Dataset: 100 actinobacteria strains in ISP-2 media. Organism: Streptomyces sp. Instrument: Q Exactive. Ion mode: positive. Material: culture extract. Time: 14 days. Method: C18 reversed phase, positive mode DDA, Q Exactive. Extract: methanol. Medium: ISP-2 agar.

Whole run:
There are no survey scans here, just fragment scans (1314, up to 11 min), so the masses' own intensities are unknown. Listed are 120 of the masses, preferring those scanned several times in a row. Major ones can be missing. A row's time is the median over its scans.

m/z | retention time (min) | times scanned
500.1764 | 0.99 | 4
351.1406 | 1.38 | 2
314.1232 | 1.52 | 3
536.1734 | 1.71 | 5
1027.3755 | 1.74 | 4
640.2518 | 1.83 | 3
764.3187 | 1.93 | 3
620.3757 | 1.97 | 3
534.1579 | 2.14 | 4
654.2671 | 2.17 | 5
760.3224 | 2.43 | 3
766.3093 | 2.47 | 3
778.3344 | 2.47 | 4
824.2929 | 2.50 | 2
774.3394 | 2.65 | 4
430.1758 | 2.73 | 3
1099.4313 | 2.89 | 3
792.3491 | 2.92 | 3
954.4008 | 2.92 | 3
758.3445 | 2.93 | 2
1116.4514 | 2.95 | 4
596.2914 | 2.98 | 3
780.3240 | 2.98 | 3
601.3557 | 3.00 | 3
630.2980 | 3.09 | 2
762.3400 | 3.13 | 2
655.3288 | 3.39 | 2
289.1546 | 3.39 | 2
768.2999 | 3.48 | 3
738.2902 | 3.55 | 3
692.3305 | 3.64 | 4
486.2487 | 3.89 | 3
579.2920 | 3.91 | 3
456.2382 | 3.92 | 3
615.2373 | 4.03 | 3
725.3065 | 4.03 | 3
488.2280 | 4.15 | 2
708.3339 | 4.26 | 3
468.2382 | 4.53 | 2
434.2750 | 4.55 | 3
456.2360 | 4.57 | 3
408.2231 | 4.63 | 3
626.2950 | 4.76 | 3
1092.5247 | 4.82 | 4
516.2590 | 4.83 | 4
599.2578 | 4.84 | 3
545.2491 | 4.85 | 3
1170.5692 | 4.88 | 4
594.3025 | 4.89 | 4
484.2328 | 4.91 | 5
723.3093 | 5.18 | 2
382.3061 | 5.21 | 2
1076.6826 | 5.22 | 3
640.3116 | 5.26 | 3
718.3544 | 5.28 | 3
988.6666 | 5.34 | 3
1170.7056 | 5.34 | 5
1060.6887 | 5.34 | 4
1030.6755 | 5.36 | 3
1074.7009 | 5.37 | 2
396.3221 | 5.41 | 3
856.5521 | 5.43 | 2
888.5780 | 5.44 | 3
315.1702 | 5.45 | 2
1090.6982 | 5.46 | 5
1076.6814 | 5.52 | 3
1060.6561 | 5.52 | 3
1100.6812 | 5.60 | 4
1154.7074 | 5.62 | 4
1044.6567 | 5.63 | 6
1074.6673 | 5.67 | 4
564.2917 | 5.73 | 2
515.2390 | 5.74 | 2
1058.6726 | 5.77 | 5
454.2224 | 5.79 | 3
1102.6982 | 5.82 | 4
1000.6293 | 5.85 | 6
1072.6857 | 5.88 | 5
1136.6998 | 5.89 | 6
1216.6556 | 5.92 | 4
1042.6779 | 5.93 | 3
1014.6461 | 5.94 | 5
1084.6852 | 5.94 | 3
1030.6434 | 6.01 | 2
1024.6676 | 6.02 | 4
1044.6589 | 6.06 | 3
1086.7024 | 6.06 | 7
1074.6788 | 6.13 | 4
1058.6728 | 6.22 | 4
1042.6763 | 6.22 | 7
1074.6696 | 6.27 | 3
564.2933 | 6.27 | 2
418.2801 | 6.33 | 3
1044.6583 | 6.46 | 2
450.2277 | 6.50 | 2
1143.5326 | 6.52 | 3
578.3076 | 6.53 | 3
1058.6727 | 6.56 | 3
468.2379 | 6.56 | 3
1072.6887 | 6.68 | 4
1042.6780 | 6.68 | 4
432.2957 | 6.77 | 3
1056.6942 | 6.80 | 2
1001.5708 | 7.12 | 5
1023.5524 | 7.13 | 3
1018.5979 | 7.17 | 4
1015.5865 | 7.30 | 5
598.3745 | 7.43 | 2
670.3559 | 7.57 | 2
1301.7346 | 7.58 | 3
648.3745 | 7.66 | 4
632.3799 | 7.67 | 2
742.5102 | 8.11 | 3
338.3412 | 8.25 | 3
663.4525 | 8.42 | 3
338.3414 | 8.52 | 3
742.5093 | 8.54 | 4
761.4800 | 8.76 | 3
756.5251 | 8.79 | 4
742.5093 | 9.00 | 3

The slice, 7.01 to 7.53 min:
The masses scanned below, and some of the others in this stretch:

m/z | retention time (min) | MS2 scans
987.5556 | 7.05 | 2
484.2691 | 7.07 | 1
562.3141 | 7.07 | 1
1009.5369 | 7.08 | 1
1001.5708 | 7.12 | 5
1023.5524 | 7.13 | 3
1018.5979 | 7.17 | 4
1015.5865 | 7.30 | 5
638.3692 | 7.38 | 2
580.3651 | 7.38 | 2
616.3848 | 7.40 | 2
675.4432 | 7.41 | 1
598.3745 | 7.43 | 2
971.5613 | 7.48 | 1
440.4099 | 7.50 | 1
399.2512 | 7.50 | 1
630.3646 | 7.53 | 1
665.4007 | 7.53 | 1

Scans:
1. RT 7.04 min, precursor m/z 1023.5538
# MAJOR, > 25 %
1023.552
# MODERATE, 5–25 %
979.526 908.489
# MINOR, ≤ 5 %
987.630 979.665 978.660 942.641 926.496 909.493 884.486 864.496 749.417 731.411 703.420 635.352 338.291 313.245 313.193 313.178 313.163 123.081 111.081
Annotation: Likely formula C53H76N8O11 ([M+Na]+, ion C53H76N8NaO11+). Likely class: Peptidomimetics. Another ion of the same compound would help confirm this.
Peak assignments: 1023.552 C53H76N8NaO11+ (precursor); 123.081 C8H11O+; 111.081 C7H11O+

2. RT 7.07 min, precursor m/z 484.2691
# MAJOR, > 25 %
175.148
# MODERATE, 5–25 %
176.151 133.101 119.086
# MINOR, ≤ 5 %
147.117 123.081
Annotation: Low-mass fragments fit 133.101 C10H13+, 119.086 C9H11+. No confident formula. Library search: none.

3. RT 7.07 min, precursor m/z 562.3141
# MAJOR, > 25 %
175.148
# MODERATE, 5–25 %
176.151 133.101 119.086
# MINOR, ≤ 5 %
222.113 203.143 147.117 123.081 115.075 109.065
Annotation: Tentative composition C29H44N3O8+. Another ion of the same compound would help confirm this.
Peak assignments: 175.148 C13H19+; 133.101 C10H13+; 119.086 C9H11+

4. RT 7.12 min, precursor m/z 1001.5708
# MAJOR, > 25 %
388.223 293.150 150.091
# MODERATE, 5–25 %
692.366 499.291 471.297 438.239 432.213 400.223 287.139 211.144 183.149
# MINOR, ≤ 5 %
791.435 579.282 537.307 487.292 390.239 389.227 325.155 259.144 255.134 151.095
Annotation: Appears at about the same time as scan 1, and the two masses fit one molecule, C53H76N8O11, as [M+Na]+ there and [M+H]+ here. The ion is then C53H77N8O11+.
Peak assignments: 287.139 C16H19N2O3+; 211.144 C11H19N2O2+; 183.149 C10H19N2O+; 150.091 C9H12NO+

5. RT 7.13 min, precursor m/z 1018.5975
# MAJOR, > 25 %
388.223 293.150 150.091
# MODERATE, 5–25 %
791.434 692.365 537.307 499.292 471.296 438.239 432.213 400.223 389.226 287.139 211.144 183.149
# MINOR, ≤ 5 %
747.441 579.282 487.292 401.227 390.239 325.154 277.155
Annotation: Appears at about the same time as scan 1, and the two masses fit one molecule, C53H76N8O11, as [M+Na]+ there and [M+NH4]+ here. So this ion is probably C53H80N9O11+.
Peak assignments: 287.139 C16H19N2O3+; 211.144 C11H19N2O2+; 183.149 C10H19N2O+; 150.091 C9H12NO+

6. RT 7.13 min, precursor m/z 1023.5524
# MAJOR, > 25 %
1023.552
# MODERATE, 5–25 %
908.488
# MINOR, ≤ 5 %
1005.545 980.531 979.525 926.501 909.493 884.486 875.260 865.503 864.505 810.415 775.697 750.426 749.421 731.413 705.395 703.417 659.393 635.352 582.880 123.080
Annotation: Likely formula C53H76N8O11 ([M+Na]+, ion C53H76N8NaO11+). Likely class: Peptidomimetics. Another ion of the same compound would help confirm this.
Peak assignments: 1023.552 C53H76N8NaO11+ (precursor); 1005.545 C53H74N8NaO10+ (loss of H2O); 123.080 C8H11O+

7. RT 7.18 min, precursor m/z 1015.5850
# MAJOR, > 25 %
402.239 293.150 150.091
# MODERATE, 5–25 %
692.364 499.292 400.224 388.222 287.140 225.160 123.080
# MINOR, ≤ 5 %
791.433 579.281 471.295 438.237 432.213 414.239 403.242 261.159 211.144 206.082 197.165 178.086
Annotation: Low-mass fragments fit 150.091 C9H12NO+, 123.080 C8H11O+. No confident formula. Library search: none.

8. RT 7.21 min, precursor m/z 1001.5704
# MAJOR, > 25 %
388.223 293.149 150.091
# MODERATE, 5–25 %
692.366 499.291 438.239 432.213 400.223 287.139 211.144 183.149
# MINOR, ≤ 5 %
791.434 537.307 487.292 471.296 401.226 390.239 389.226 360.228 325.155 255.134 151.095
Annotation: Comes out with scan 1, and the two masses fit one molecule, C53H76N8O11, as [M+Na]+ there and [M+H]+ here. The ion is then C53H77N8O11+.
Peak assignments: 287.139 C16H19N2O3+; 211.144 C11H19N2O2+; 183.149 C10H19N2O+; 150.091 C9H12NO+

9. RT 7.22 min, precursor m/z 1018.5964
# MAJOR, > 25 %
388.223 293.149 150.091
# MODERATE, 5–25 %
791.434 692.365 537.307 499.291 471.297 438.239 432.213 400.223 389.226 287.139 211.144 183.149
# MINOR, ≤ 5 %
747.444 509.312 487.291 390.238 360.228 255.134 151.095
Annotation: Comes out with scan 1, and together they fit one molecule, C53H76N8O11, as [M+Na]+ there and [M+NH4]+ here. So this ion is probably C53H80N9O11+.
Peak assignments: 692.365 C37H50N5O8+; 287.139 C16H19N2O3+; 211.144 C11H19N2O2+; 183.149 C10H19N2O+; 150.091 C9H12NO+

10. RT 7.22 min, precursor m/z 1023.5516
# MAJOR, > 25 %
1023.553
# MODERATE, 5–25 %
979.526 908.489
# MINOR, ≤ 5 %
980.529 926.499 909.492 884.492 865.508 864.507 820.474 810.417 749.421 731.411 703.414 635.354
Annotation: Likely formula C53H76N8O11 ([M+Na]+, ion C53H76N8NaO11+). Likely class: Peptidomimetics. Another ion of the same compound would help confirm this.
Peak assignments: 1023.553 C53H76N8NaO11+ (precursor); 820.474 C45H63N7NaO6+

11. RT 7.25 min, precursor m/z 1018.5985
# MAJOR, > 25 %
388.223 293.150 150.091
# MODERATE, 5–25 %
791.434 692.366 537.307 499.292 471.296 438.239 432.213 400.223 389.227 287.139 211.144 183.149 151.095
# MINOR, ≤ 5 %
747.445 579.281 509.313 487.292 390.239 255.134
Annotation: This mass peaks at the same time as that of scan 1, and together they fit one molecule, C53H76N8O11, as [M+Na]+ there and [M+NH4]+ here. So this ion is probably C53H80N9O11+.
Peak assignments: 287.139 C16H19N2O3+; 211.144 C11H19N2O2+; 183.149 C10H19N2O+; 150.091 C9H12NO+

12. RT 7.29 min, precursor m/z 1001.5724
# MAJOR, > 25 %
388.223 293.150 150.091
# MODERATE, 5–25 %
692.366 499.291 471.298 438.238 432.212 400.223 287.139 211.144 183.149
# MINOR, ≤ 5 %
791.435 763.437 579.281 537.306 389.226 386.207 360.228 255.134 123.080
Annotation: This mass peaks at the same time as that of scan 1, and the two masses fit one molecule, C53H76N8O11, as [M+Na]+ there and [M+H]+ here. The ion is then C53H77N8O11+.
Peak assignments: 287.139 C16H19N2O3+; 211.144 C11H19N2O2+; 183.149 C10H19N2O+; 150.091 C9H12NO+

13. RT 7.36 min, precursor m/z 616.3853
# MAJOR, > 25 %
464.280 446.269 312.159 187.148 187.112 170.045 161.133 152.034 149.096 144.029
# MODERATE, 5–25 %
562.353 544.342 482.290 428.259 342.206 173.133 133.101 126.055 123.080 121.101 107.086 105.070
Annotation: Likely formula C35H53NO8 ([M+H]+, ion C35H54NO8+).
Peak assignments: 562.353 C35H48NO5+ (loss of 3 H2O); 544.342 C35H46NO4+; 482.290 C29H40NO5+; 342.206 C21H28NO3+; 312.159 C19H22NO3+; 187.148 C14H19+; 187.112 C13H15O+; 173.133 C13H17+; 170.045 C7H8NO4+; 161.133 C12H17+; 152.034 C7H6NO3+; 149.096 C10H13O+; 144.029 C5H6NO4+; 133.101 C10H13+; 126.055 C6H8NO2+; 123.080 C8H11O+; 121.101 C9H13+; 107.086 C8H11+; 105.070 C8H9+

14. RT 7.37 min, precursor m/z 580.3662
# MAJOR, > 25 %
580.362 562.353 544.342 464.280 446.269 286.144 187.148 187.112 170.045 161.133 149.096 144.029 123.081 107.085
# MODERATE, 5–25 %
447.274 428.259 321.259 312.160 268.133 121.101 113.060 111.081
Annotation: Elutes with scan 13, and together they fit one molecule, C35H53NO8, as [M+H]+ there and [M+H-2H2O]+ here. The ion is then C35H50NO6+.
Peak assignments: 580.362 C35H50NO6+ (precursor); 562.353 C35H48NO5+ (loss of H2O); 544.342 C35H46NO4+ (loss of 2 H2O); 464.280 C29H38NO4+; 446.269 C29H36NO3+; 321.259 C24H33+; 312.160 C19H22NO3+; 286.144 C17H20NO3+; 268.133 C17H18NO2+; 187.148 C14H19+; 187.112 C13H15O+; 170.045 C7H8NO4+; 161.133 C12H17+; 149.096 C10H13O+; 144.029 C5H6NO4+; 123.081 C8H11O+; 121.101 C9H13+; 113.060 C6H9O2+; 111.081 C7H11O+; 107.085 C8H11+

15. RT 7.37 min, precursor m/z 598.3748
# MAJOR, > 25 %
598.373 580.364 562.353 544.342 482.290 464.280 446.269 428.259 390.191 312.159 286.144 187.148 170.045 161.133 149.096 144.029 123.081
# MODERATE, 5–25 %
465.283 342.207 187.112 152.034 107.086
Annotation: Appears at about the same time as scan 13, and the two masses fit one molecule, C35H53NO8, as [M+H]+ there and [M+H-H2O]+ here. That would make the ion C35H52NO7+.
Peak assignments: 598.373 C35H52NO7+ (precursor); 580.364 C35H50NO6+ (loss of H2O); 562.353 C35H48NO5+ (loss of 2 H2O); 544.342 C35H46NO4+ (loss of 3 H2O); 482.290 C29H40NO5+; 464.280 C29H38NO4+; 390.191 C21H28NO6+; 342.207 C21H28NO3+; 312.159 C19H22NO3+; 286.144 C17H20NO3+; 187.148 C14H19+; 187.112 C13H15O+; 170.045 C7H8NO4+; 161.133 C12H17+; 152.034 C7H6NO3+; 149.096 C10H13O+; 144.029 C5H6NO4+; 123.081 C8H11O+; 107.086 C8H11+

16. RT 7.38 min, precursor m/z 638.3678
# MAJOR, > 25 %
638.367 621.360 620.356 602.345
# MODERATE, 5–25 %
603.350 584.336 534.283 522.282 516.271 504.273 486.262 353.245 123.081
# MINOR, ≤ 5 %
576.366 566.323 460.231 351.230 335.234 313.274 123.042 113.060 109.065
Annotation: Appears at about the same time as scan 13, and together they fit one molecule, C35H53NO8, as [M+H]+ there and [M+Na]+ here. So this ion is probably C35H53NNaO8+.
Peak assignments: 638.367 C35H53NNaO8+ (precursor); 620.356 C35H51NNaO7+ (loss of H2O); 522.282 C29H41NNaO6+; 504.273 C29H39NNaO5+; 486.262 C28H38O7+•; 353.245 C22H34NaO2+; 335.234 C22H32NaO+; 123.081 C8H11O+

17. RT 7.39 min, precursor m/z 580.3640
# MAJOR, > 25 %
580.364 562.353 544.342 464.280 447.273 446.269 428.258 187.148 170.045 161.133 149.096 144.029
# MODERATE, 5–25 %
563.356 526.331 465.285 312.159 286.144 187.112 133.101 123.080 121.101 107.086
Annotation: Elutes with scan 13, and the two masses fit one molecule, C35H53NO8, as [M+H]+ there and [M+H-2H2O]+ here. That would make the ion C35H50NO6+.
Peak assignments: 580.364 C35H50NO6+ (precursor); 562.353 C35H48NO5+ (loss of H2O); 544.342 C35H46NO4+ (loss of 2 H2O); 526.331 C35H44NO3+ (loss of 3 H2O); 464.280 C29H38NO4+; 446.269 C29H36NO3+; 312.159 C19H22NO3+; 286.144 C17H20NO3+; 187.148 C14H19+; 187.112 C13H15O+; 170.045 C7H8NO4+; 161.133 C12H17+; 149.096 C10H13O+; 144.029 C5H6NO4+; 133.101 C10H13+; 123.080 C8H11O+; 121.101 C9H13+; 107.086 C8H11+

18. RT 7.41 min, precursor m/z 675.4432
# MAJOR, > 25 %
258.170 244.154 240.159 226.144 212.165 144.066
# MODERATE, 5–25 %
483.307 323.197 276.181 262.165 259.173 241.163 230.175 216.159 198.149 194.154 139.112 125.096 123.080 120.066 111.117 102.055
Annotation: Low-mass fragments fit 144.066 C6H10NO3+, 125.096 C8H13O+, 120.066 C4H10NO3+, 111.117 C8H15+, 102.055 C4H8NO2+. Tentative formulas, best first: C34H63N2O11+, score 0.18. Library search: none.

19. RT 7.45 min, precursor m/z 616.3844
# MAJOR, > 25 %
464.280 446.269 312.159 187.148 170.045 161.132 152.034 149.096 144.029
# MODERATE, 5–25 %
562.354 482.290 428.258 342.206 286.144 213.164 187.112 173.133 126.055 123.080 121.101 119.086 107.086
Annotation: Likely formula C35H53NO8 ([M+H]+, ion C35H54NO8+).
Peak assignments: 562.354 C35H48NO5+ (loss of 3 H2O); 482.290 C29H40NO5+; 342.206 C21H28NO3+; 312.159 C19H22NO3+; 286.144 C17H20NO3+; 213.164 C16H21+; 187.148 C14H19+; 187.112 C13H15O+; 173.133 C13H17+; 170.045 C7H8NO4+; 161.132 C12H17+; 152.034 C7H6NO3+; 149.096 C10H13O+; 144.029 C5H6NO4+; 126.055 C6H8NO2+; 123.080 C8H11O+; 121.101 C9H13+; 119.086 C9H11+; 107.086 C8H11+

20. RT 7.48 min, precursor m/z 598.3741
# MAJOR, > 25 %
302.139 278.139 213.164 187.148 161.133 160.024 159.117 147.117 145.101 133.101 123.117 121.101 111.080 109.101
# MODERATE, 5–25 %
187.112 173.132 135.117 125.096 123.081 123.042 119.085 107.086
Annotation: Appears at about the same time as scan 13, and the two masses fit one molecule, C35H53NO8, as [M+H]+ there and [M+H-H2O]+ here. That would make the ion C35H52NO7+.
Peak assignments: 302.139 C17H20NO4+; 278.139 C15H20NO4+; 213.164 C16H21+; 187.148 C14H19+; 187.112 C13H15O+; 173.132 C13H17+; 161.133 C12H17+; 160.024 C5H6NO5+; 159.117 C12H15+; 147.117 C11H15+; 145.101 C11H13+; 135.117 C10H15+; 133.101 C10H13+; 125.096 C8H13O+; 123.117 C9H15+; 123.081 C8H11O+; 121.101 C9H13+; 119.085 C9H11+; 111.080 C7H11O+; 109.101 C8H13+; 107.086 C8H11+

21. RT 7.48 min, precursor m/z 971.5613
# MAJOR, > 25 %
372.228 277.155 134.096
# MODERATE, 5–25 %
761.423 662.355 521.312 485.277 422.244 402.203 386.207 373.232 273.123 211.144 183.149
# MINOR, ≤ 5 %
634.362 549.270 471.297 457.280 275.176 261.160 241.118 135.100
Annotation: Likely formula C52H74N8O10 ([M+H]+, ion C52H75N8O10+).
Peak assignments: 662.355 C36H48N5O7+; 422.244 C25H32N3O3+; 372.228 C21H30N3O3+; 277.155 C15H21N2O3+; 273.123 C15H17N2O3+; 211.144 C11H19N2O2+; 183.149 C10H19N2O+; 134.096 C9H12N+

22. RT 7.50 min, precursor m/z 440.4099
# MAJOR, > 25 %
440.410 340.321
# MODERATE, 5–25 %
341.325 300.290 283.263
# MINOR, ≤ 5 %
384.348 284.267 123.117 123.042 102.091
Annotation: Likely formula C27H53NO3 ([M+H]+, ion C27H54NO3+). Likely class: Fatty Acyls.
Peak assignments: 440.410 C27H54NO3+ (precursor); 340.321 C21H42NO2+; 300.290 C18H38NO2+; 283.263 C18H35O2+
Chance of each structure for C27H53NO3 [M+H]+: CCCCCCCCCCCCCCCC(=O)OCCN1C(C)(C)CC(O)CC1(C)C (in silico): 21%; not listed: 79%

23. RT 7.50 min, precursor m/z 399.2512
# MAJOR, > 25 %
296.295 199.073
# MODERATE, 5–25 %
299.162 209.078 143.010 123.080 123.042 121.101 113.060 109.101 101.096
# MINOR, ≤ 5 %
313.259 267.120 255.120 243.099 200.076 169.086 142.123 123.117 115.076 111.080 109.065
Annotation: Likely Tri(butoxyethyl)phosphate, CCCCOCCOP(=O)(OCCOCCCC)OCCOCCCC (C18H39O7P, [M+H]+).
Peak assignments: 299.162 C12H28O6P+; 199.073 C6H16O5P+; 169.086 C9H13O3+; 143.010 C2H8O5P+; 123.080 C8H11O+; 121.101 C9H13+; 115.076 C6H11O2+; 113.060 C6H9O2+; 111.080 C7H11O+; 109.101 C8H13+; 101.096 C6H13O+
Chance of each structure for C18H39O7P [M+H]+: Tri(butoxyethyl)phosphate, CCCCOCCOP(=O)(OCCOCCCC)OCCOCCCC: 89%; not listed: 11%

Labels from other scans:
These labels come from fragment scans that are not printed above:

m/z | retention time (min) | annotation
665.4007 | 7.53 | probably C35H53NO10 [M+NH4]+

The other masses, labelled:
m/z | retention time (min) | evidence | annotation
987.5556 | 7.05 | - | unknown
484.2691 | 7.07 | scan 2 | unknown
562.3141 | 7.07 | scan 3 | tentatively C29H44N3O8+
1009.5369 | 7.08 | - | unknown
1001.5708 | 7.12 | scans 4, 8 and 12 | probably C53H76N8O11 [M+H]+
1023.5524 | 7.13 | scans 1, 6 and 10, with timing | probably [M+Na]+ of the molecule that gives 1001.5708 (C53H76N8O11)
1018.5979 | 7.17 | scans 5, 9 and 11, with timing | probably [M+NH4]+ of the molecule that gives 1001.5708 (C53H76N8O11)
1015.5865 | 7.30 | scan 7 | unknown
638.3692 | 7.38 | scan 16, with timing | probably [M+Na]+ of the molecule that gives 616.3848 (C35H53NO8)
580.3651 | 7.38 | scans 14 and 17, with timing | probably [M+H-2H2O]+ of the molecule that gives 616.3848 (C35H53NO8)
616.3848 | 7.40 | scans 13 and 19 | probably C35H53NO8 [M+H]+
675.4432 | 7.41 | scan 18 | unknown
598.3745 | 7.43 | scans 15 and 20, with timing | probably [M+H-H2O]+ of the molecule that gives 616.3848 (C35H53NO8)
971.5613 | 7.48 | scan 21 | probably C52H74N8O10 [M+H]+
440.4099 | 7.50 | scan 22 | probably C27H53NO3 [M+H]+
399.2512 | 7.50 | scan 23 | likely Tri(butoxyethyl)phosphate, C18H39O7P [M+H]+, usually a lab contaminant
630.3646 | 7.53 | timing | probably [M+H-H2O]+ of the molecule that gives 665.4007 (C35H53NO10)

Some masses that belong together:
- At 7.12 min, 3 masses probably come from one molecule, C53H76N8O11: 1001.5708 [M+H]+, 1023.5524 [M+Na]+ and 1018.5979 [M+NH4]+.
- At 7.40 min, 4 masses probably come from one molecule, C35H53NO8: 616.3848 [M+H]+, 638.3692 [M+Na]+, 598.3745 [M+H-H2O]+ and 580.3651 [M+H-2H2O]+.
- At 7.53 min, 2 masses probably come from one molecule, C35H53NO10: 665.4007 [M+NH4]+ and 630.3646 [M+H-H2O]+.